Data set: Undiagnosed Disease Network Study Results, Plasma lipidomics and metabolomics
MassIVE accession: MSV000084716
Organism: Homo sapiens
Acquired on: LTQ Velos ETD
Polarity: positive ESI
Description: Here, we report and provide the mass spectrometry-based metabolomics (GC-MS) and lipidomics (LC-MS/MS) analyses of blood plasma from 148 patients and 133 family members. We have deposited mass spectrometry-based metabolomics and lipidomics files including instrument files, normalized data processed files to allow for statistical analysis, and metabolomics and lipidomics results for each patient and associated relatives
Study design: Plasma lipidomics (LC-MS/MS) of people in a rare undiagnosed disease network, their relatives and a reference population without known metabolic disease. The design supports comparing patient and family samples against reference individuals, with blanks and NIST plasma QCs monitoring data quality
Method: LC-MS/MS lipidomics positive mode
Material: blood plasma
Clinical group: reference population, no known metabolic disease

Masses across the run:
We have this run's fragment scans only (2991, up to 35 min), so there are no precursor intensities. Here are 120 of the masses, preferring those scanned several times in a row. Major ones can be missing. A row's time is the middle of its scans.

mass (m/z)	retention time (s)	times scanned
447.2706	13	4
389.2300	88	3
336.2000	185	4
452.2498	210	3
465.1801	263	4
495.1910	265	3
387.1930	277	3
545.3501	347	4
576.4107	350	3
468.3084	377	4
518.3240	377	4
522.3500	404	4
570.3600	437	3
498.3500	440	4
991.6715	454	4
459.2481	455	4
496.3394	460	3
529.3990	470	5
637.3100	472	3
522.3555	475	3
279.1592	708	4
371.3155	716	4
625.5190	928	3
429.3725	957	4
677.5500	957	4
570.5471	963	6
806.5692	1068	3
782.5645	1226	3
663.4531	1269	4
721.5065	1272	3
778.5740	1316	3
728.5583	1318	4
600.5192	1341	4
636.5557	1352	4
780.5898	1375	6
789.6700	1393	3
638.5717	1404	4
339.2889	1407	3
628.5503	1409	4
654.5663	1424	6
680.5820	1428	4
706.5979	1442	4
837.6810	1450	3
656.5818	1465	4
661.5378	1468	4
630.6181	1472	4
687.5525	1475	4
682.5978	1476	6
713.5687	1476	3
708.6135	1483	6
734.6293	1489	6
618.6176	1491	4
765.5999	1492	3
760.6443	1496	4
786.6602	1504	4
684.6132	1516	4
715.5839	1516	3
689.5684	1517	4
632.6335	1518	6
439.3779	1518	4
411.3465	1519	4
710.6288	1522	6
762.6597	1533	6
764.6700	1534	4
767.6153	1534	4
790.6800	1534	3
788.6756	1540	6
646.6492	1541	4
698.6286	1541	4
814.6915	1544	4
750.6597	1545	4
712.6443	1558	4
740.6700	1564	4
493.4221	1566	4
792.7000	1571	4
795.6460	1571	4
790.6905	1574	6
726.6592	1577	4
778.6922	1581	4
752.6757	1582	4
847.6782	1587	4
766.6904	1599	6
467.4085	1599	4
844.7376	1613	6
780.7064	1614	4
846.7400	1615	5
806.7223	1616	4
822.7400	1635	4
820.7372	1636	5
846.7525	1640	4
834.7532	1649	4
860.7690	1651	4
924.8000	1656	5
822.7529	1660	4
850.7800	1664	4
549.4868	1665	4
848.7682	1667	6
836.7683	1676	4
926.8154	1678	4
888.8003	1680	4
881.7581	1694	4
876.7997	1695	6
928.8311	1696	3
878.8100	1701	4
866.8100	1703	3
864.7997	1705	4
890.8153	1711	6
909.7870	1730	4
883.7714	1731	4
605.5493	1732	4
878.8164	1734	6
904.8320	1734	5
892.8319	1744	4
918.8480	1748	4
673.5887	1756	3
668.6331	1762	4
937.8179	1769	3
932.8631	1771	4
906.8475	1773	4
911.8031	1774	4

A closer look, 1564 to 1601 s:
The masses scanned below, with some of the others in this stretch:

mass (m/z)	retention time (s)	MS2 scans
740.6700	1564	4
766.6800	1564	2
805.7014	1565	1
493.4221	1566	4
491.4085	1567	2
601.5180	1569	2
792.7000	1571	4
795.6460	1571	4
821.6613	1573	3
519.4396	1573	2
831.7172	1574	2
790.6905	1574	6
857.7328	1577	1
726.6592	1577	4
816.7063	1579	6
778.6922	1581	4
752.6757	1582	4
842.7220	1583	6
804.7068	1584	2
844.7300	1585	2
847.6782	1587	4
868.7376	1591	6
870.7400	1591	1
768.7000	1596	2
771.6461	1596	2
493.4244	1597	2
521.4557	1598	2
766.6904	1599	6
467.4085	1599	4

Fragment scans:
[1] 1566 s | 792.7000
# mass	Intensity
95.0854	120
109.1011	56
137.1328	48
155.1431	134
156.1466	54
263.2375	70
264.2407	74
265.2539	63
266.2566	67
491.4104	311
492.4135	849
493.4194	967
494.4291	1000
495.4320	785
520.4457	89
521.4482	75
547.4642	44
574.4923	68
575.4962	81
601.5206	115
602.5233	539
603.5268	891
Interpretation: Fragments with one fitting formula: 155.1431 C10H19O+, 109.1011 C8H13+, 95.0854 C7H11+.

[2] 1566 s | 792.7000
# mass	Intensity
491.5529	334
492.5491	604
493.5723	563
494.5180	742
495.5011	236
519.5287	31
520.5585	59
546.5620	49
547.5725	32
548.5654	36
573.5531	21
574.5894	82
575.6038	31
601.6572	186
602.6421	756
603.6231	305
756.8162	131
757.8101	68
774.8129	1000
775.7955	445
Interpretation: Ion formula probably C49H92NO6+. What was isolated is the M+2 isotope of that ion.

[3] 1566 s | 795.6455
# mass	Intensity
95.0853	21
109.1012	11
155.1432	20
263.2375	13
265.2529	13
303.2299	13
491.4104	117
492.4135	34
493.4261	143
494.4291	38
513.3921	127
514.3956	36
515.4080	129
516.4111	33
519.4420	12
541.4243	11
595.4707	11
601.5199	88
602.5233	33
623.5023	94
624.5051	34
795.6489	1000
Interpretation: Ion formula probably C49H88NaO6+.
Fragment ions: 795.6489 C49H88NaO6+ precursor; 623.5023 C39H68NaO4+; 601.5199 C39H69O4+; 595.4707 C37H64NaO4+; 519.4420 C33H59O4+; 493.4261 C31H57O4+; 491.4104 C31H55O4+; 303.2299 C18H32NaO2+; 265.2529 C18H33O+; 263.2375 C18H31O+; 155.1432 C10H19O+; 109.1012 C8H13+; 95.0853 C7H11+

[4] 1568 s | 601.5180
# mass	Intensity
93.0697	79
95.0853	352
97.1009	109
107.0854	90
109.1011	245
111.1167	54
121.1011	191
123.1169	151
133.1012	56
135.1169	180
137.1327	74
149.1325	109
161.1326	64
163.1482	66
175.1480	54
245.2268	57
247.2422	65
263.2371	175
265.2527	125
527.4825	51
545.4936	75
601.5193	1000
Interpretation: Ion formula probably C39H69O4+. Confidence 0.85.
Fragment ions: 601.5193 C39H69O4+ precursor; 545.4936 C36H65O3+ (C3H4O lost); 527.4825 C36H63O2+ (C3H6O2 lost); 265.2527 C18H33O+; 263.2371 C18H31O+; 247.2422 C18H31+; 245.2268 C18H29+; 175.1480 C13H19+; 163.1482 C12H19+; 161.1326 C12H17+; 149.1325 C11H17+; 137.1327 C10H17+; 135.1169 C10H15+; 133.1012 C10H13+; 123.1169 C9H15+; 121.1011 C9H13+; 111.1167 C8H15+; 109.1011 C8H13+; 107.0854 C8H11+; 97.1009 C7H13+; 95.0853 C7H11+; 93.0697 C7H9+

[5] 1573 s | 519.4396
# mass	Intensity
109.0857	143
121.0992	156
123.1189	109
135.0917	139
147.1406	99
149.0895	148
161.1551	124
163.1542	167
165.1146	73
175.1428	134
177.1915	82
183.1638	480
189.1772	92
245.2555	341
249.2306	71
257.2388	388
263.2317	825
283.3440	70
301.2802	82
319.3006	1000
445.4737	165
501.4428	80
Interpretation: Ion formula probably C33H59O4+.

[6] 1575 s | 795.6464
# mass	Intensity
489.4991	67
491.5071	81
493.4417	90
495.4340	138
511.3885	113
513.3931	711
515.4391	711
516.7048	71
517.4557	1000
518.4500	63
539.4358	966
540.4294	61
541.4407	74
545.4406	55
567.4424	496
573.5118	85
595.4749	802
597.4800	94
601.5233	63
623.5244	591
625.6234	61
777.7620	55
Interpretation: Composition C49H88NaO6+; not identified further. A better scan would help confirm this.

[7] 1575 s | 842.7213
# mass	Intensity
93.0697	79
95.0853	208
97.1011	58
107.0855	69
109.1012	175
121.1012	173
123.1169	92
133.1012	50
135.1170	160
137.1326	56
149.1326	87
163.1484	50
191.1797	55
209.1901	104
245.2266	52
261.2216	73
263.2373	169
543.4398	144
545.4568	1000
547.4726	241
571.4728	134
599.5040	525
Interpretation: Level 3: TG 50:5 | C53H92O6 | [M+NH4]+.
Fragment ions: 599.5040 C39H67O4+; 571.4728 C37H63O4+; 547.4726 C35H63O4+; 545.4568 C35H61O4+; 543.4398 C35H59O4+; 263.2373 C18H31O+; 261.2216 C18H29O+; 245.2266 C18H29+; 209.1901 C14H25O+; 191.1797 C14H23+; 163.1484 C12H19+; 149.1326 C11H17+; 137.1326 C10H17+; 135.1170 C10H15+; 133.1012 C10H13+; 123.1169 C9H15+; 121.1012 C9H13+; 109.1012 C8H13+; 107.0855 C8H11+; 97.1011 C7H13+; 95.0853 C7H11+; 93.0697 C7H9+

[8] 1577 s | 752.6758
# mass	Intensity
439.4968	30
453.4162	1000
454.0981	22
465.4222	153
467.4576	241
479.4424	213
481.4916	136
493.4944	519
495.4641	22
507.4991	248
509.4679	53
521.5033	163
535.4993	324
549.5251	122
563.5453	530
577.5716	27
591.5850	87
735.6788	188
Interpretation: Ion formula probably C46H90NO6+.

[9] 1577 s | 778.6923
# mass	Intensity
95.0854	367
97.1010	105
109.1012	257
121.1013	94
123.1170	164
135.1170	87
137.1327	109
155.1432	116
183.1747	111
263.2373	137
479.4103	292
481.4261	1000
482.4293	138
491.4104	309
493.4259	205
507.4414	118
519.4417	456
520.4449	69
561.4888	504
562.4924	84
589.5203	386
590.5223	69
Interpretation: [M+NH4]+ of TG 45:2, C48H88O6 (rule-based lipid annotation).
Fragment ions: 589.5203 C38H69O4+; 561.4888 C36H65O4+; 519.4417 C33H59O4+; 507.4414 C32H59O4+; 493.4259 C31H57O4+; 491.4104 C31H55O4+; 481.4261 C30H57O4+; 479.4103 C30H55O4+; 263.2373 C18H31O+; 183.1747 C12H23O+; 155.1432 C10H19O+; 137.1327 C10H17+; 135.1170 C10H15+; 123.1170 C9H15+; 121.1013 C9H13+; 109.1012 C8H13+; 97.1010 C7H13+; 95.0854 C7H11+

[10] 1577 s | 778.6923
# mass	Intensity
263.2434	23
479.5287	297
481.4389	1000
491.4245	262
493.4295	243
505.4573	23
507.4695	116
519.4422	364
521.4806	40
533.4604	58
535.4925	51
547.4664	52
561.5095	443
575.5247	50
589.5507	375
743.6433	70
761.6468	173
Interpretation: Ion formula probably C48H92NO6+.

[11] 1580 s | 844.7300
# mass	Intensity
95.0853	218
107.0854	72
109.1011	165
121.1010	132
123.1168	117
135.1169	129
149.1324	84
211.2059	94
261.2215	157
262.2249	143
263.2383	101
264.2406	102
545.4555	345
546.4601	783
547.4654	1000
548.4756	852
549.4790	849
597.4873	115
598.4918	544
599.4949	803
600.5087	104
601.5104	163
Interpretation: Composition C53H96NO6+; not identified further. What was isolated is the M+2 isotope of that ion.

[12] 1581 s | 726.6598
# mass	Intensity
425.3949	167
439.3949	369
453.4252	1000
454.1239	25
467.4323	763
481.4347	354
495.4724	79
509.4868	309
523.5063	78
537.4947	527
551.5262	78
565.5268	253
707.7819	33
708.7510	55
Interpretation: Composition C44H88NO6+; not identified further. A better scan would help confirm this.

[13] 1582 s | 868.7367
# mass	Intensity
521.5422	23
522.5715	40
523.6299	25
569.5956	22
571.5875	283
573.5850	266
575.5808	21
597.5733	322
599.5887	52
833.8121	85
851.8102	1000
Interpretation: Composition C55H98NO6+; not identified further. A better scan would help confirm this. Much of the strong signal is not assigned to this ion.

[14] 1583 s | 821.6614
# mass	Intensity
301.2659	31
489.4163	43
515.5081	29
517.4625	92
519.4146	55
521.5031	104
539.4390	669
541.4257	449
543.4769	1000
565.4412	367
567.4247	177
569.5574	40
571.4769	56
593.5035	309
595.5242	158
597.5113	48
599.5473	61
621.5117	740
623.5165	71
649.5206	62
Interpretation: Ion formula probably C51H90NaO6+.
Fragment ions: 621.5117 C38H69O6+; 597.5113 C36H69O6+; 541.4257 C35H57O4+; 517.4625 C34H61O3+; 489.4163 C28H57O6+

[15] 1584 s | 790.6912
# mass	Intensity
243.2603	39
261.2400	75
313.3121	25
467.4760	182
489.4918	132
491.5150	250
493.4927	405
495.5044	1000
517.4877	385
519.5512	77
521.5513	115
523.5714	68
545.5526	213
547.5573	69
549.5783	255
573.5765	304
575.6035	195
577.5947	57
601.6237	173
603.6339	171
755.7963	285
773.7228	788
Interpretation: Composition C49H92NO6+; not identified further. A better scan would help confirm this.

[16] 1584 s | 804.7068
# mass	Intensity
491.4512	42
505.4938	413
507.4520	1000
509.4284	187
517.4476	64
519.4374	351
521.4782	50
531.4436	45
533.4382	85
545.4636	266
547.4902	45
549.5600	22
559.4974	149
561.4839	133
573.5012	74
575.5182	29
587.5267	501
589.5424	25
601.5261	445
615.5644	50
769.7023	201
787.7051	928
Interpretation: Ion formula probably C50H94NO6+. Confidence 0.83. Likely class: Glycerolipids.
Fragment ions: 787.7051 C50H93NO5+•; 587.5267 C35H71O6+; 559.4974 C36H65NO3+•; 517.4476 C30H61O6+

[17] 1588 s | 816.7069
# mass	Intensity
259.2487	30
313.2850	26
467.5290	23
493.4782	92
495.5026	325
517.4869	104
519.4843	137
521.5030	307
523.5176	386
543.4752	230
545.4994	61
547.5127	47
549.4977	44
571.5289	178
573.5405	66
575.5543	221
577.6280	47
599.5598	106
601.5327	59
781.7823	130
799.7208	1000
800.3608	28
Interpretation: Ion formula probably C51H94NO6+.

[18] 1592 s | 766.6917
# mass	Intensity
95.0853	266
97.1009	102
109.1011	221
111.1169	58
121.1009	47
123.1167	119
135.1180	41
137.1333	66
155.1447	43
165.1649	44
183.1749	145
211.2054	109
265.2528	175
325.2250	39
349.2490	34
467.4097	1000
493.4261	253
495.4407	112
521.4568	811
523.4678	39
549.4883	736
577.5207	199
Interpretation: triacylglycerol; TG 44:1; C47H88O6; [M+NH4]+.
Fragment ions: 577.5207 C37H69O4+; 549.4883 C35H65O4+; 521.4568 C33H61O4+; 495.4407 C31H59O4+; 493.4261 C31H57O4+; 467.4097 C29H55O4+; 265.2528 C18H33O+; 211.2054 C14H27O+; 183.1749 C12H23O+; 137.1333 C10H17+; 123.1167 C9H15+; 121.1009 C9H13+; 111.1169 C8H15+; 109.1011 C8H13+; 97.1009 C7H13+; 95.0853 C7H11+

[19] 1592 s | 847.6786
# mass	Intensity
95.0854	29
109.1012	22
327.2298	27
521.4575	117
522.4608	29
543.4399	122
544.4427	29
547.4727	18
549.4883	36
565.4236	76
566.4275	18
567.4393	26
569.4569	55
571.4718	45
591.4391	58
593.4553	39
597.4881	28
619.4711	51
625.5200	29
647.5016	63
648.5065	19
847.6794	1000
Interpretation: This mass peaks at the same time as that of scan 7, and together they fit one molecule, C53H92O6, as [M+NH4]+ there and [M+Na]+ here. So this ion is probably C53H92NaO6+.
Fragment ions: 847.6794 C53H92NaO6+ precursor; 647.5016 C41H68NaO4+; 625.5200 C41H69O4+; 619.4711 C39H64NaO4+; 591.4391 C37H60NaO4+; 569.4569 C37H61O4+; 549.4883 C35H65O4+; 547.4727 C35H63O4+; 521.4575 C33H61O4+; 327.2298 C20H32NaO2+; 109.1012 C8H13+; 95.0854 C7H11+

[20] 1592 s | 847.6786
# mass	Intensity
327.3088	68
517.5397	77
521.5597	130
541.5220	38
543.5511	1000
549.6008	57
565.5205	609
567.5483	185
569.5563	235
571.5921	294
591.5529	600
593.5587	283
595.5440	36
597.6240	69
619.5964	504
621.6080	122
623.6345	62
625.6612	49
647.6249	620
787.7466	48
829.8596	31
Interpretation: This mass peaks at the same time as that of scan 7, and together they fit one molecule, C53H92O6, as [M+NH4]+ there and [M+Na]+ here. So this ion is probably C53H92NaO6+.

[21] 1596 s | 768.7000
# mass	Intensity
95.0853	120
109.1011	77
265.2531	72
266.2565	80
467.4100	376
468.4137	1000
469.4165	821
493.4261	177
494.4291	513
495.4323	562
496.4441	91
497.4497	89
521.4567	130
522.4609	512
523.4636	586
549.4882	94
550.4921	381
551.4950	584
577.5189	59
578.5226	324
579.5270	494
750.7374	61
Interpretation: Fragments with one fitting formula: 109.1011 C8H13+, 95.0853 C7H11+.

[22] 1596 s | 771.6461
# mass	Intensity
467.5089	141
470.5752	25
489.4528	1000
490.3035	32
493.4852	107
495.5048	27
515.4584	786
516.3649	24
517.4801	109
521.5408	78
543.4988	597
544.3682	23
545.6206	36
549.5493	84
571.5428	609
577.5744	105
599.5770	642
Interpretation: Comes out with scan 18, and the two masses fit one molecule, C47H88O6, as [M+NH4]+ there and [M+Na]+ here. That would make the ion C47H88NaO6+.
Fragment ions: 599.5770 C41H75O2+; 543.4988 C33H67O5+; 489.4528 C29H61O5+

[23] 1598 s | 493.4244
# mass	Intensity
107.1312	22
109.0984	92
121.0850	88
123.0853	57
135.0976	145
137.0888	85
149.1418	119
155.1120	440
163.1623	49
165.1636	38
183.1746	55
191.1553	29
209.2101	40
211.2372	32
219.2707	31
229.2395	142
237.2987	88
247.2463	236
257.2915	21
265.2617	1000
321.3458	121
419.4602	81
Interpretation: Composition C31H57O4+; not identified further. A better scan would help confirm this. Much of the strong signal is not assigned to this ion.

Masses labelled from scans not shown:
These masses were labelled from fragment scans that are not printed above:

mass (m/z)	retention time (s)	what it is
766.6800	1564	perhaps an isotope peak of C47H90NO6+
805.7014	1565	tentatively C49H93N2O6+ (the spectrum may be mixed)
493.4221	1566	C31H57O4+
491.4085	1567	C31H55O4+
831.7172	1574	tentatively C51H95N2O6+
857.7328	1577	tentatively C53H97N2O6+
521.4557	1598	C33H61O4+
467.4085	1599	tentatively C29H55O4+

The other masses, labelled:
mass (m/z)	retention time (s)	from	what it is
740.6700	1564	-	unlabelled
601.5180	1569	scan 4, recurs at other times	tentatively C39H69O4+ (perhaps background, or a peak's tail)
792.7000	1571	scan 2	perhaps an isotope peak of C49H92NO6+
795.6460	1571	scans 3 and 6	tentatively C49H88NaO6+
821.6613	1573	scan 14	tentatively C51H90NaO6+
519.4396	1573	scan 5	tentatively C33H59O4+
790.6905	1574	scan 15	probably C49H92NO6+
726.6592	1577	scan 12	probably C44H88NO6+
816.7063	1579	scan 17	tentatively C51H94NO6+
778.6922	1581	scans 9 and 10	TG 45:2, C48H88O6 [M+NH4]+
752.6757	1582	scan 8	tentatively C46H90NO6+
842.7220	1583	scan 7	TG 50:5, C53H92O6 [M+NH4]+
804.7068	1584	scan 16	tentatively C50H94NO6+
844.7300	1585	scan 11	perhaps an isotope peak of C53H96NO6+
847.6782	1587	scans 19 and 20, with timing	probably [M+Na]+ of the molecule that gives 842.7220 (TG 50:5)
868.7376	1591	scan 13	probably C55H98NO6+ (the spectrum may be mixed)
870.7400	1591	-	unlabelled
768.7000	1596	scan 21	unlabelled
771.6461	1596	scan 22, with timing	probably [M+Na]+ of the molecule that gives 766.6904 (TG 44:1)
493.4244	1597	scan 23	probably C31H57O4+ (the spectrum may be mixed)
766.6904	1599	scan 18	TG 44:1, C47H88O6 [M+NH4]+

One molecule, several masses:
- At 1583 s, 2 masses probably come from one molecule, TG 50:5 (C53H92O6): 842.7220 [M+NH4]+ and 847.6782 [M+Na]+.
- At 1599 s, 2 masses probably come from one molecule, TG 44:1 (C47H88O6): 766.6904 [M+NH4]+ and 771.6461 [M+Na]+.